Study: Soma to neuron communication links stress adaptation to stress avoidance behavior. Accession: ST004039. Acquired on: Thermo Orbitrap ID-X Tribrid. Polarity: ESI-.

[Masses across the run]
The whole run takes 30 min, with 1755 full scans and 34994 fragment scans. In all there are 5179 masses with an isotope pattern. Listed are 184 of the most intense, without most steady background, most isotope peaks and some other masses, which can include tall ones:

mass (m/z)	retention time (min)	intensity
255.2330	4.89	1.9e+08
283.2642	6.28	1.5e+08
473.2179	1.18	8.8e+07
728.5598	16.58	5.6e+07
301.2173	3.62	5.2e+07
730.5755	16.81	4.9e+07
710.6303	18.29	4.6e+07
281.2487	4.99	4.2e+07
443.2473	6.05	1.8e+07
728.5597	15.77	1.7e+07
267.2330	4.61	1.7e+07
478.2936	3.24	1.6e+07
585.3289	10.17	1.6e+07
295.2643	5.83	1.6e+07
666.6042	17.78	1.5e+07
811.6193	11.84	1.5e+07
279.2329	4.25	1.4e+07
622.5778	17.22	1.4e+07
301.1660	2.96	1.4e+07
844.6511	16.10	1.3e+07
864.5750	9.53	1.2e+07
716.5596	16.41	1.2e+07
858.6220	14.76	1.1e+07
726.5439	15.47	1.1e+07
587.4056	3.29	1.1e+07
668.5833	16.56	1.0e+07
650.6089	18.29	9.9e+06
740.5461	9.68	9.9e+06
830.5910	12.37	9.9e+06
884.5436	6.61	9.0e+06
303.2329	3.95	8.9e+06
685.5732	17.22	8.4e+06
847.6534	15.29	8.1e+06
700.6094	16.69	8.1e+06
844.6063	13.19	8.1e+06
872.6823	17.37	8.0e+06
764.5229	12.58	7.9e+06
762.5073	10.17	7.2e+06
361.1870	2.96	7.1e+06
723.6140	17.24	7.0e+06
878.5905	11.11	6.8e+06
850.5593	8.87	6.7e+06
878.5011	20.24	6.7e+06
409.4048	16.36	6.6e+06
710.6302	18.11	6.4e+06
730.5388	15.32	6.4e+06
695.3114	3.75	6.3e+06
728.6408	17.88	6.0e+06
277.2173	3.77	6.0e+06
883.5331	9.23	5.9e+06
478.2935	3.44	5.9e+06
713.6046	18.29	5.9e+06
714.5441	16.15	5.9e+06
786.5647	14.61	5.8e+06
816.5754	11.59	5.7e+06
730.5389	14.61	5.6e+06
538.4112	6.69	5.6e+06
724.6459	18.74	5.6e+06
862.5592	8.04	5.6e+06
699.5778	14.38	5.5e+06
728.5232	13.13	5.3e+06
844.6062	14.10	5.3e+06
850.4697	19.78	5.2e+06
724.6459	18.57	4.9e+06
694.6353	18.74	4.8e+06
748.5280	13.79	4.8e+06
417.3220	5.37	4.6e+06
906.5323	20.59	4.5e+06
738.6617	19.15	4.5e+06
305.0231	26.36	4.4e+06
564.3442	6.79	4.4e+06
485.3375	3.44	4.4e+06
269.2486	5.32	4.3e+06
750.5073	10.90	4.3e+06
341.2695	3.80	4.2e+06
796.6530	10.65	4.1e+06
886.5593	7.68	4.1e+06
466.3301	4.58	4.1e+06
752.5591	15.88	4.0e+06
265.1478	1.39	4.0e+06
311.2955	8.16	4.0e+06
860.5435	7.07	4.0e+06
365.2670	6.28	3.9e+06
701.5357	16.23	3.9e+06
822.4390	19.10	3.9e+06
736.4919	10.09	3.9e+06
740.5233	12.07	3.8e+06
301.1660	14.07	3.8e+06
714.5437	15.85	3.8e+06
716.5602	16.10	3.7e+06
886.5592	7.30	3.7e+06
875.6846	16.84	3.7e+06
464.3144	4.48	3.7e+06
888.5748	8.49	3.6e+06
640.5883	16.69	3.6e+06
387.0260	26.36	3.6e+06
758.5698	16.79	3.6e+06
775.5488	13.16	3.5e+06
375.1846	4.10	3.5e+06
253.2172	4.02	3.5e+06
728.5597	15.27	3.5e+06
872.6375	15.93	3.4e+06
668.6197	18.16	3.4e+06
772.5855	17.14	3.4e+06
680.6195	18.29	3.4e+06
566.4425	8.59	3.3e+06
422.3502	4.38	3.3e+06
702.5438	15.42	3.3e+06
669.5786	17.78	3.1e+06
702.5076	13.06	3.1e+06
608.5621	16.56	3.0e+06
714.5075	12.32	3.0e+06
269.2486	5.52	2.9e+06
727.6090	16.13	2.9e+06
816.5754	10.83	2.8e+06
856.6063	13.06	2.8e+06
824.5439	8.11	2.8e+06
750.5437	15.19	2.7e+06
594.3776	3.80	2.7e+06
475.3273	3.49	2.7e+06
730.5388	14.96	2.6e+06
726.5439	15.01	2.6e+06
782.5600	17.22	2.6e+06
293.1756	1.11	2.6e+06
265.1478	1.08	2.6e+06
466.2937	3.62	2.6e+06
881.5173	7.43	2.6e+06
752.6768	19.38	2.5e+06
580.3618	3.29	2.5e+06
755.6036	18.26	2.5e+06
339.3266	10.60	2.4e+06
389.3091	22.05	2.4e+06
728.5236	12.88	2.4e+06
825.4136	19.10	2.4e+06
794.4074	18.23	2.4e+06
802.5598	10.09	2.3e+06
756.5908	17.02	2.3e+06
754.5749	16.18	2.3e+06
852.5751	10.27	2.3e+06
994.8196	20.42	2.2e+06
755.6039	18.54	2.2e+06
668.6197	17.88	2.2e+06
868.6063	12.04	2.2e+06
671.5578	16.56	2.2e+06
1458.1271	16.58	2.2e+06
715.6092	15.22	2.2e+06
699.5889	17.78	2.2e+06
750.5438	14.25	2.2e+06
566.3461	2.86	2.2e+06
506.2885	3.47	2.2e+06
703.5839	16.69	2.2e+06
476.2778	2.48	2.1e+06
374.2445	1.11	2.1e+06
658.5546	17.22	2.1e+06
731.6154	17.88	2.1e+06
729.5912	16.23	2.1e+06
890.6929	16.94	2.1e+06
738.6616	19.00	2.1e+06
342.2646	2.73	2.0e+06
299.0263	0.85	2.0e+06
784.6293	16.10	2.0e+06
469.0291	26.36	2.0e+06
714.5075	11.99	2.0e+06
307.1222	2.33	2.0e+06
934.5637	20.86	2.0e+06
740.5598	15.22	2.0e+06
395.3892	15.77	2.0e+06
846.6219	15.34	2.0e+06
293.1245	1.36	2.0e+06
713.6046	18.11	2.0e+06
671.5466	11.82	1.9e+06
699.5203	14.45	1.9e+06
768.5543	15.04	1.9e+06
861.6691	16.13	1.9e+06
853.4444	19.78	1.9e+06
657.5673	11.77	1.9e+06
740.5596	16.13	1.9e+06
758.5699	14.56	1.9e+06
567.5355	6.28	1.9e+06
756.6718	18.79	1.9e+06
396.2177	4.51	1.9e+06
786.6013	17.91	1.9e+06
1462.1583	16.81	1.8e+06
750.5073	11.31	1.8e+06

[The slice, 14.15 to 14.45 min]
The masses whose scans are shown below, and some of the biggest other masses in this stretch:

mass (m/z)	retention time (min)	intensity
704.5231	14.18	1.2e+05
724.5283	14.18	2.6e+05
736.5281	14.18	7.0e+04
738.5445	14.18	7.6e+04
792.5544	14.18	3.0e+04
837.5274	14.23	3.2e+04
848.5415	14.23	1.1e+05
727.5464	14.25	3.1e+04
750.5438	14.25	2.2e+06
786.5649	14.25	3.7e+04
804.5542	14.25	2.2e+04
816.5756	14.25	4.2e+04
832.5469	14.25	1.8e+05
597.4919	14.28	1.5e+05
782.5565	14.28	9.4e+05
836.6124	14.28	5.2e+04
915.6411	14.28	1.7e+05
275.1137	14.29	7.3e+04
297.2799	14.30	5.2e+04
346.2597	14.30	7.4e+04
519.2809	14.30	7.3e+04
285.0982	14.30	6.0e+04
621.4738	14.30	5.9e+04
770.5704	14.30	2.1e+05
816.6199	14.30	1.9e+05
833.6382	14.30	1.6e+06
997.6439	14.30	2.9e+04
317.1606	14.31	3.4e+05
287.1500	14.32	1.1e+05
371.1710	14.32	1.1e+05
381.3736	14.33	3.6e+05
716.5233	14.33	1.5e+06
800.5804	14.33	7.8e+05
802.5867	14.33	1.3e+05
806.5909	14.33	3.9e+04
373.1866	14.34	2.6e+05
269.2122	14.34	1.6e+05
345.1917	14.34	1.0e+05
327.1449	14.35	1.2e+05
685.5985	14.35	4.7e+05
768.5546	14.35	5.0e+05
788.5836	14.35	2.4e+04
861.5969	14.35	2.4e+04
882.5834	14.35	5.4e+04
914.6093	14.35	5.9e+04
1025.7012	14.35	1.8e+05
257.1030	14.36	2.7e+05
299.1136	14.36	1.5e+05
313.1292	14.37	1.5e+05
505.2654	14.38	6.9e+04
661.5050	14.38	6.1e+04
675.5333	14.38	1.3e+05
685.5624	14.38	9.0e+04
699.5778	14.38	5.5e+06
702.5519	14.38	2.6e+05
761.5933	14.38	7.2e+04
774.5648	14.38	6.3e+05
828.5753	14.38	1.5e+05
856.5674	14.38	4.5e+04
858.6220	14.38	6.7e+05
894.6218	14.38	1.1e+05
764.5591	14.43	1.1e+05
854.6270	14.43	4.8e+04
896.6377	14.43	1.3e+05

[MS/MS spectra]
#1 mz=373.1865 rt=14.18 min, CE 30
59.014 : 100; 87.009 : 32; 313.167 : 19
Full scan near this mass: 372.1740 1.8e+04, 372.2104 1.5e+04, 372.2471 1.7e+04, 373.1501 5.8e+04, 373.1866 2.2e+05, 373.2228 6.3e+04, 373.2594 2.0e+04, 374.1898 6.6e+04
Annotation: Ion formula C18H29O8-; adduct and structure open. Estimated probability 0.98.
Peak assignments:
- 59.014: C2H3O2-
- 87.009: C3H3O3-

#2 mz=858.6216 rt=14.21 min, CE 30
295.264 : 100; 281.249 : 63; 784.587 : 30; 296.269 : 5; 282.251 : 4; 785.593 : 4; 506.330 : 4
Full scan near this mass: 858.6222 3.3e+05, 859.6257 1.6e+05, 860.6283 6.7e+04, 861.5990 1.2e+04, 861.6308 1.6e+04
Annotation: [M+CH3COO]- of PC 18:1_19:1, C45H86NO8P (rule-based lipid annotation).
Peak assignments:
- 281.249: C18H33O2-
- 295.264: C19H35O2-
- 784.587: C44H83NO8P- (C3H6O2 lost)

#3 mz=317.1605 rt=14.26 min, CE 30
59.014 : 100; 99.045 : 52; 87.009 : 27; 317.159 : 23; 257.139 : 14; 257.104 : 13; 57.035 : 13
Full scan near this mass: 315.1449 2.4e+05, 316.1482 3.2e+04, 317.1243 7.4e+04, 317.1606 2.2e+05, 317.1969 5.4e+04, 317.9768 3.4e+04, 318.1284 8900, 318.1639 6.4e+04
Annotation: Ion formula C15H25O7-; adduct and structure open. Estimated probability 0.92.
Peak assignments:
- 57.035: C3H5O-
- 59.014: C2H3O2-
- 87.009: C3H3O3-
- 99.045: C5H7O2-
- 257.104: C12H17O6- (C3H8O lost)
- 257.139: C13H21O5- (C2H4O2 lost)
- 317.159: C15H25O7- precursor

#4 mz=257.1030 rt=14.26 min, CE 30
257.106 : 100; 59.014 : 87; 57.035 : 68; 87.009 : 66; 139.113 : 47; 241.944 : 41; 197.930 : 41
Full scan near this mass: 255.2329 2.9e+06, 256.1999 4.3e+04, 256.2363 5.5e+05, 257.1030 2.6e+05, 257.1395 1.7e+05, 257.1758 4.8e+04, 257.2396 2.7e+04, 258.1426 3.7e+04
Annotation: Ion formula C12H17O6-; adduct and structure open. Estimated probability 0.92.
Peak assignments:
- 57.035: C3H5O-
- 59.014: C2H3O2-
- 87.009: C3H3O3-
- 139.113: C9H15O-
- 257.106: C12H17O6- precursor

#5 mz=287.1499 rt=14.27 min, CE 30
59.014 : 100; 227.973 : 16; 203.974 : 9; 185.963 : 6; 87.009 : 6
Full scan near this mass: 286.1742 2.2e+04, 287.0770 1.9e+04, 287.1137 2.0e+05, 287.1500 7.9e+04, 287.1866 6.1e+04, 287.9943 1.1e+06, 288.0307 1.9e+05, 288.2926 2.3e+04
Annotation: Ion formula probably C14H23O6-. Estimated probability 0.57. The spectrum may be mixed.
Peak assignments:
- 59.014: C2H3O2-
- 87.009: C3H3O3-

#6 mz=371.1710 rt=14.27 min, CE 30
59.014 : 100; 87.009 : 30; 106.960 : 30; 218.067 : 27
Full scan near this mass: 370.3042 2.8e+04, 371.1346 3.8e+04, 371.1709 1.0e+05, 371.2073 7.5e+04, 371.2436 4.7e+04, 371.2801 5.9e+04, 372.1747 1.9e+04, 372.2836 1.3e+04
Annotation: Ion formula probably C18H27O8-. Estimated probability 0.85. The spectrum may be mixed.
Peak assignments:
- 59.014: C2H3O2-
- 87.009: C3H3O3-

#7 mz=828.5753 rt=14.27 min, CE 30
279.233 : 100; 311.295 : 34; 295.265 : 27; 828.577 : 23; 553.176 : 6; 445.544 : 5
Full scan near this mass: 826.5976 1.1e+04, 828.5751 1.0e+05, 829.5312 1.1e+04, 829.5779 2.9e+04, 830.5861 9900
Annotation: Probably PS 39:2, C45H84NO10P, as [M-H]-. Estimated probability 0.72.
Peak assignments:
- 279.233: C18H31O2-
- 311.295: C20H39O2-
- 828.577: C45H83NO10P- precursor

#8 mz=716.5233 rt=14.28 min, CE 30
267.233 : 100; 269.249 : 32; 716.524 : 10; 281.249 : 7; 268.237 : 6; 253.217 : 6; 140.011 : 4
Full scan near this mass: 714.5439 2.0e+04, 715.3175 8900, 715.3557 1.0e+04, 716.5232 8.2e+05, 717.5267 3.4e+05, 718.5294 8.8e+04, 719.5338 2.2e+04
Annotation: Lipid: PE 17:0_17:1 (C39H76NO8P, [M-H]-).
Peak assignments:
- 140.011: C2H7NO4P-
- 253.217: C16H29O2-
- 267.233: C17H31O2-
- 269.249: C17H33O2-
- 281.249: C18H33O2-
- 716.524: C39H75NO8P- precursor

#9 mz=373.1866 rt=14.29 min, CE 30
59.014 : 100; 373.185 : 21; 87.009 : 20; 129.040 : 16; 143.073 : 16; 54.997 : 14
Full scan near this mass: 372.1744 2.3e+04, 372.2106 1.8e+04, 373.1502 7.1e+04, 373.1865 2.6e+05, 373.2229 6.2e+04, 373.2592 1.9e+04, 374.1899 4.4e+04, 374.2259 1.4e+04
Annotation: Ion formula probably C18H29O8-. Estimated probability 0.87.
Peak assignments:
- 59.014: C2H3O2-
- 87.009: C3H3O3-
- 373.185: C18H29O8- precursor

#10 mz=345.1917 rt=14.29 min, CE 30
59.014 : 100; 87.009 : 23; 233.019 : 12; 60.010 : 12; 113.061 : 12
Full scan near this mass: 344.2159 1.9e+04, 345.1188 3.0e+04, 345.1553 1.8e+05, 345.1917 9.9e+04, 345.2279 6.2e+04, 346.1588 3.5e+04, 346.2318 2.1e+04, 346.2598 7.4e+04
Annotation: Ion formula probably C17H29O7-. Estimated probability 0.77. The spectrum may be mixed.
Peak assignments:
- 59.014: C2H3O2-
- 87.009: C3H3O3-
- 113.061: C6H9O2-

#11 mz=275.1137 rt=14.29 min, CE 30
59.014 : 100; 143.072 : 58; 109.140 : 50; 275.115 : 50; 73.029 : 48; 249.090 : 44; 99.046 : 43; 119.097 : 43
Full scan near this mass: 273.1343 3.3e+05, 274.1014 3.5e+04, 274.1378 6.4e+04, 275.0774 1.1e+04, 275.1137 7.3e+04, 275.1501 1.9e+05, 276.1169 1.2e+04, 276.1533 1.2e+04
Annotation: Ion formula probably C12H19O7-. Estimated probability 0.54. The spectrum may be mixed.
Peak assignments:
- 59.014: C2H3O2-
- 73.029: C3H5O2-
- 99.046: C5H7O2-
- 143.072: C7H11O3-
- 275.115: C12H19O7- precursor

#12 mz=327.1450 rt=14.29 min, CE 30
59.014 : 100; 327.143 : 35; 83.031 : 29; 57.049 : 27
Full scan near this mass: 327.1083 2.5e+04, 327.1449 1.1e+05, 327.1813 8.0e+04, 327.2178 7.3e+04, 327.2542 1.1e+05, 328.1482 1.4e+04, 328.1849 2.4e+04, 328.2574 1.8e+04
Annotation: Ion formula probably C16H23O7-. A better scan would help confirm this. Estimated probability 0.81. The spectrum may be mixed.
Peak assignments:
- 59.014: C2H3O2-
- 327.143: C16H23O7- precursor

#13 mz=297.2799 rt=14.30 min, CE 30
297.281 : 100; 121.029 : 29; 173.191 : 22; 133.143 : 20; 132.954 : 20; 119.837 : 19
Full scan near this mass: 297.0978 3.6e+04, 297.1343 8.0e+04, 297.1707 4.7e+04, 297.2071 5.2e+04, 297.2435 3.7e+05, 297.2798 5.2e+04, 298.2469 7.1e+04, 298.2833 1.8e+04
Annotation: Ion formula probably C19H37O2-. The spectrum may be mixed.

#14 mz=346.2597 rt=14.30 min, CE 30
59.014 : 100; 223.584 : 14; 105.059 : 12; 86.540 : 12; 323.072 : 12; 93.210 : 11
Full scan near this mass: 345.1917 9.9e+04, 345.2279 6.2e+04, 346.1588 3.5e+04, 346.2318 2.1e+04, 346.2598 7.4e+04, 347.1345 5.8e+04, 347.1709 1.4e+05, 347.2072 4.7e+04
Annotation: Ion formula C18H36NO5-; adduct and structure open. Estimated probability 0.93.
Peak assignments:
- 59.014: C2H3O2-
- 105.059: C7H7N-•

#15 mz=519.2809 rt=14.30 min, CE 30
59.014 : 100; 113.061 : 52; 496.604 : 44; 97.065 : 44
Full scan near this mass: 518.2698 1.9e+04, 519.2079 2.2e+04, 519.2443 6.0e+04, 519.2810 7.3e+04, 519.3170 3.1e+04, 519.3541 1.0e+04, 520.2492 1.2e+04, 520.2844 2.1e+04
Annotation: Ion formula probably C25H43O11-. A better scan would help confirm this. Estimated probability 0.83. The spectrum may be mixed.
Peak assignments:
- 59.014: C2H3O2-
- 97.065: C6H9O-
- 113.061: C6H9O2-

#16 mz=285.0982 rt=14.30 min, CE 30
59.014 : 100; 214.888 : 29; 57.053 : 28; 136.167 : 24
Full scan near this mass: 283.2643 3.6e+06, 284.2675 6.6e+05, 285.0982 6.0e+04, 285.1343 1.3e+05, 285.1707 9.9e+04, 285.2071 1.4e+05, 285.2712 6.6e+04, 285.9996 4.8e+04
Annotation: Ion formula probably C13H17O7-. A better scan would help confirm this. Estimated probability 0.89. The spectrum may be mixed.
Peak assignments:
- 59.014: C2H3O2-

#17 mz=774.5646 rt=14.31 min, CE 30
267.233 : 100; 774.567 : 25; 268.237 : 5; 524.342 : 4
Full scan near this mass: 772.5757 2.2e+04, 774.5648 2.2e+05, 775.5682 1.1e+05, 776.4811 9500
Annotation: Ion formula probably C42H81NO9P-. Estimated probability 0.66.
Peak assignments:
- 267.233: C17H31O2-
- 774.567: C42H81NO9P- precursor

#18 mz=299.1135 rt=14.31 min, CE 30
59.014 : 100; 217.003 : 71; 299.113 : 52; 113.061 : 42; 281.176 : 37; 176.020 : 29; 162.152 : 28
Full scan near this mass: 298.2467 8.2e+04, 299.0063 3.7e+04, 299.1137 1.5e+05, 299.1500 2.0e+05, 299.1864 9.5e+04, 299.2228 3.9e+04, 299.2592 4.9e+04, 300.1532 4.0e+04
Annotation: Ion formula probably C14H19O7-. A better scan would help confirm this. The spectrum may be mixed.

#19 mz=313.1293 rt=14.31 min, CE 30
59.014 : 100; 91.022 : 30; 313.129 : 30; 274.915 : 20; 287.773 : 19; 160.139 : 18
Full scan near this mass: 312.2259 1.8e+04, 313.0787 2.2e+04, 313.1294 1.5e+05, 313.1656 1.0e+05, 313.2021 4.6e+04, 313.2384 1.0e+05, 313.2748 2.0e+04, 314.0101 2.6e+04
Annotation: Ion formula probably C15H21O7-. A better scan would help confirm this. Estimated probability 0.83. The spectrum may be mixed.
Peak assignments:
- 59.014: C2H3O2-
- 313.129: C15H21O7- precursor

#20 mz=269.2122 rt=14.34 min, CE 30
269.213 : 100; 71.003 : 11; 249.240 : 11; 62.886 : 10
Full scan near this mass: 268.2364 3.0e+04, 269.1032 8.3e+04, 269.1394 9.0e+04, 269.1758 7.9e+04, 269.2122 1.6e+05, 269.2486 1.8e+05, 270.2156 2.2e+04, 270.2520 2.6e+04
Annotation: Ion formula probably C16H29O3-. A better scan would help confirm this. The spectrum may be mixed.

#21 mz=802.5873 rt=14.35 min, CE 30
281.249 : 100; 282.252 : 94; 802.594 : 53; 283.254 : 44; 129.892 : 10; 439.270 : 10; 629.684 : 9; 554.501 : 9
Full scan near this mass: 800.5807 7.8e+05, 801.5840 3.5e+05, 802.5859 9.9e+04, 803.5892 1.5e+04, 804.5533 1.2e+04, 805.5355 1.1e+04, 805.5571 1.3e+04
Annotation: Ion formula C44H83NO9P-; adduct and structure open. What was isolated is the M+2 isotope of that ion.

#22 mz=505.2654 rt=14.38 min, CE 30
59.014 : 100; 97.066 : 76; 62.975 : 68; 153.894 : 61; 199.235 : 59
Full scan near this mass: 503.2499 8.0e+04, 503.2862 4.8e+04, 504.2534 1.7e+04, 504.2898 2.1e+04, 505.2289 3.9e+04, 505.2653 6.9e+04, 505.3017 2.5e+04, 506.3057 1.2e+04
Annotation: Ion formula probably C24H41O11-. This ion alone may not settle the call. Some main peaks are unassigned, so the spectrum may be mixed.

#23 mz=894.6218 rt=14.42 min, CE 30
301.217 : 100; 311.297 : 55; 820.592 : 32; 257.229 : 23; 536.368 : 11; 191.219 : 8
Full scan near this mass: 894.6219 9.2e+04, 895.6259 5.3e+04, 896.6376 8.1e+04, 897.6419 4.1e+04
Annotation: A weak lead: PC 40:5, C48H86NO8P, [M+CH3COO]-.

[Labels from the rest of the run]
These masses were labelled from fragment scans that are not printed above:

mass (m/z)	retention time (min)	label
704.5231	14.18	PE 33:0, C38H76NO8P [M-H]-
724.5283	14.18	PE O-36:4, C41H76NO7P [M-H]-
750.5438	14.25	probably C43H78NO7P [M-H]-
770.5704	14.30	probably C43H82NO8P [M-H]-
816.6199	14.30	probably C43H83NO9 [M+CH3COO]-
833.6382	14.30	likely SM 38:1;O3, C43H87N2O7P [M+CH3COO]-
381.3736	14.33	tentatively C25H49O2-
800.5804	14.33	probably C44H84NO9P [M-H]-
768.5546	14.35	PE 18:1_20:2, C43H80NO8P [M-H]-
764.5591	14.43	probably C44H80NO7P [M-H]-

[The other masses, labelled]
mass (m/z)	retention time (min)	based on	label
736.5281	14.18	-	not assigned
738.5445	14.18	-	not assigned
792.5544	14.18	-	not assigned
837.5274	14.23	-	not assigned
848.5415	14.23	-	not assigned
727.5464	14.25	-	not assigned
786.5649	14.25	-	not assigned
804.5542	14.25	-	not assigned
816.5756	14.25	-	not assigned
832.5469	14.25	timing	probably [M-H+CH3COONa]- of the molecule that gives 750.5438 (C43H78NO7P)
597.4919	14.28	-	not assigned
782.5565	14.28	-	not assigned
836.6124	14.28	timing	probably [M+NO3]- of the molecule that gives 833.6382 (likely SM 38:1;O3)
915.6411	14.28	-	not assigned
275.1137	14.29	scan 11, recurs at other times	tentatively C12H19O7- (the spectrum may be mixed) (perhaps background, or a peak's tail)
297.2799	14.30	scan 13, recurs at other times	tentatively C19H37O2- (the spectrum may be mixed) (perhaps background, or a peak's tail)
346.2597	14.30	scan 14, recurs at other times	C18H36NO5- (perhaps background, or a peak's tail)
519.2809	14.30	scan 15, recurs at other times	tentatively C25H43O11- (the spectrum may be mixed) (perhaps background, or a peak's tail)
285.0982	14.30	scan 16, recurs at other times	tentatively C13H17O7- (the spectrum may be mixed) (perhaps background, or a peak's tail)
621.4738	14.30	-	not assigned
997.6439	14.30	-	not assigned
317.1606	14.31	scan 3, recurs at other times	C15H25O7- (perhaps background, or a peak's tail)
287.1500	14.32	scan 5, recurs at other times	tentatively C14H23O6- (the spectrum may be mixed) (perhaps background, or a peak's tail)
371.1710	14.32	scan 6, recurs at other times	tentatively C18H27O8- (the spectrum may be mixed) (perhaps background, or a peak's tail)
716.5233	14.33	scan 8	PE 17:0_17:1, C39H76NO8P [M-H]-
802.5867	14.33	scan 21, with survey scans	probably an isotope peak of 800.5804
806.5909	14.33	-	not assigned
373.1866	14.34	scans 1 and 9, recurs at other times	C18H29O8- (perhaps background, or a peak's tail)
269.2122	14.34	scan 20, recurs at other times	tentatively C16H29O3- (the spectrum may be mixed) (perhaps background, or a peak's tail)
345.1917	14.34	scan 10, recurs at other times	tentatively C17H29O7- (the spectrum may be mixed) (perhaps background, or a peak's tail)
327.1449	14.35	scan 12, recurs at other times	tentatively C16H23O7- (the spectrum may be mixed) (perhaps background, or a peak's tail)
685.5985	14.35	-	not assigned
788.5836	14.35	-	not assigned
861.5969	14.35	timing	probably [M+NO3]- of the molecule that gives 858.6220 (PC 18:1_19:1)
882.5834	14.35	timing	probably [M-H+CH3COONa]- of the molecule that gives 800.5804 (C44H84NO9P)
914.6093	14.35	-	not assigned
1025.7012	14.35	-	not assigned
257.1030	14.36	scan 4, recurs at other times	C12H17O6- (perhaps background, or a peak's tail)
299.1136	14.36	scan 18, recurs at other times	tentatively C14H19O7- (the spectrum may be mixed) (perhaps background, or a peak's tail)
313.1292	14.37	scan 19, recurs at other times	tentatively C15H21O7- (the spectrum may be mixed) (perhaps background, or a peak's tail)
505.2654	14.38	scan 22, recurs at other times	tentatively C24H41O11- (the spectrum may be mixed) (perhaps background, or a peak's tail)
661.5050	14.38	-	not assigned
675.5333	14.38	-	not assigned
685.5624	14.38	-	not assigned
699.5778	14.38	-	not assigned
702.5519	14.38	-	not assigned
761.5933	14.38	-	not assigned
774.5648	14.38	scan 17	tentatively C42H81NO9P-
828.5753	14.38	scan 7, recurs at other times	likely PS 39:2, C45H84NO10P [M-H]- (perhaps background, or a peak's tail)
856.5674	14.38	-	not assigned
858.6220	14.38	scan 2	PC 18:1_19:1, C45H86NO8P [M+CH3COO]-
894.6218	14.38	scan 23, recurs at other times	tentatively PC 40:5, C48H86NO8P [M+CH3COO]- (perhaps background, or a peak's tail)
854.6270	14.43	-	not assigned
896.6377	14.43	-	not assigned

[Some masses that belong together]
- At 14.25 min, 2 masses probably come from one molecule, C43H78NO7P: 750.5438 [M-H]- and 832.5469 [M-H+CH3COONa]-.
- At 14.30 min, 2 masses probably come from one molecule, likely SM 38:1;O3 (C43H87N2O7P): 833.6382 [M+CH3COO]- and 836.6124 [M+NO3]-.
- At 14.33 min, 2 masses probably come from one molecule, C44H84NO9P: 800.5804 [M-H]- and 882.5834 [M-H+CH3COONa]-.
- At 14.38 min, 2 masses probably come from one molecule, PC 18:1_19:1 (C45H86NO8P): 858.6220 [M+CH3COO]- and 861.5969 [M+NO3]-.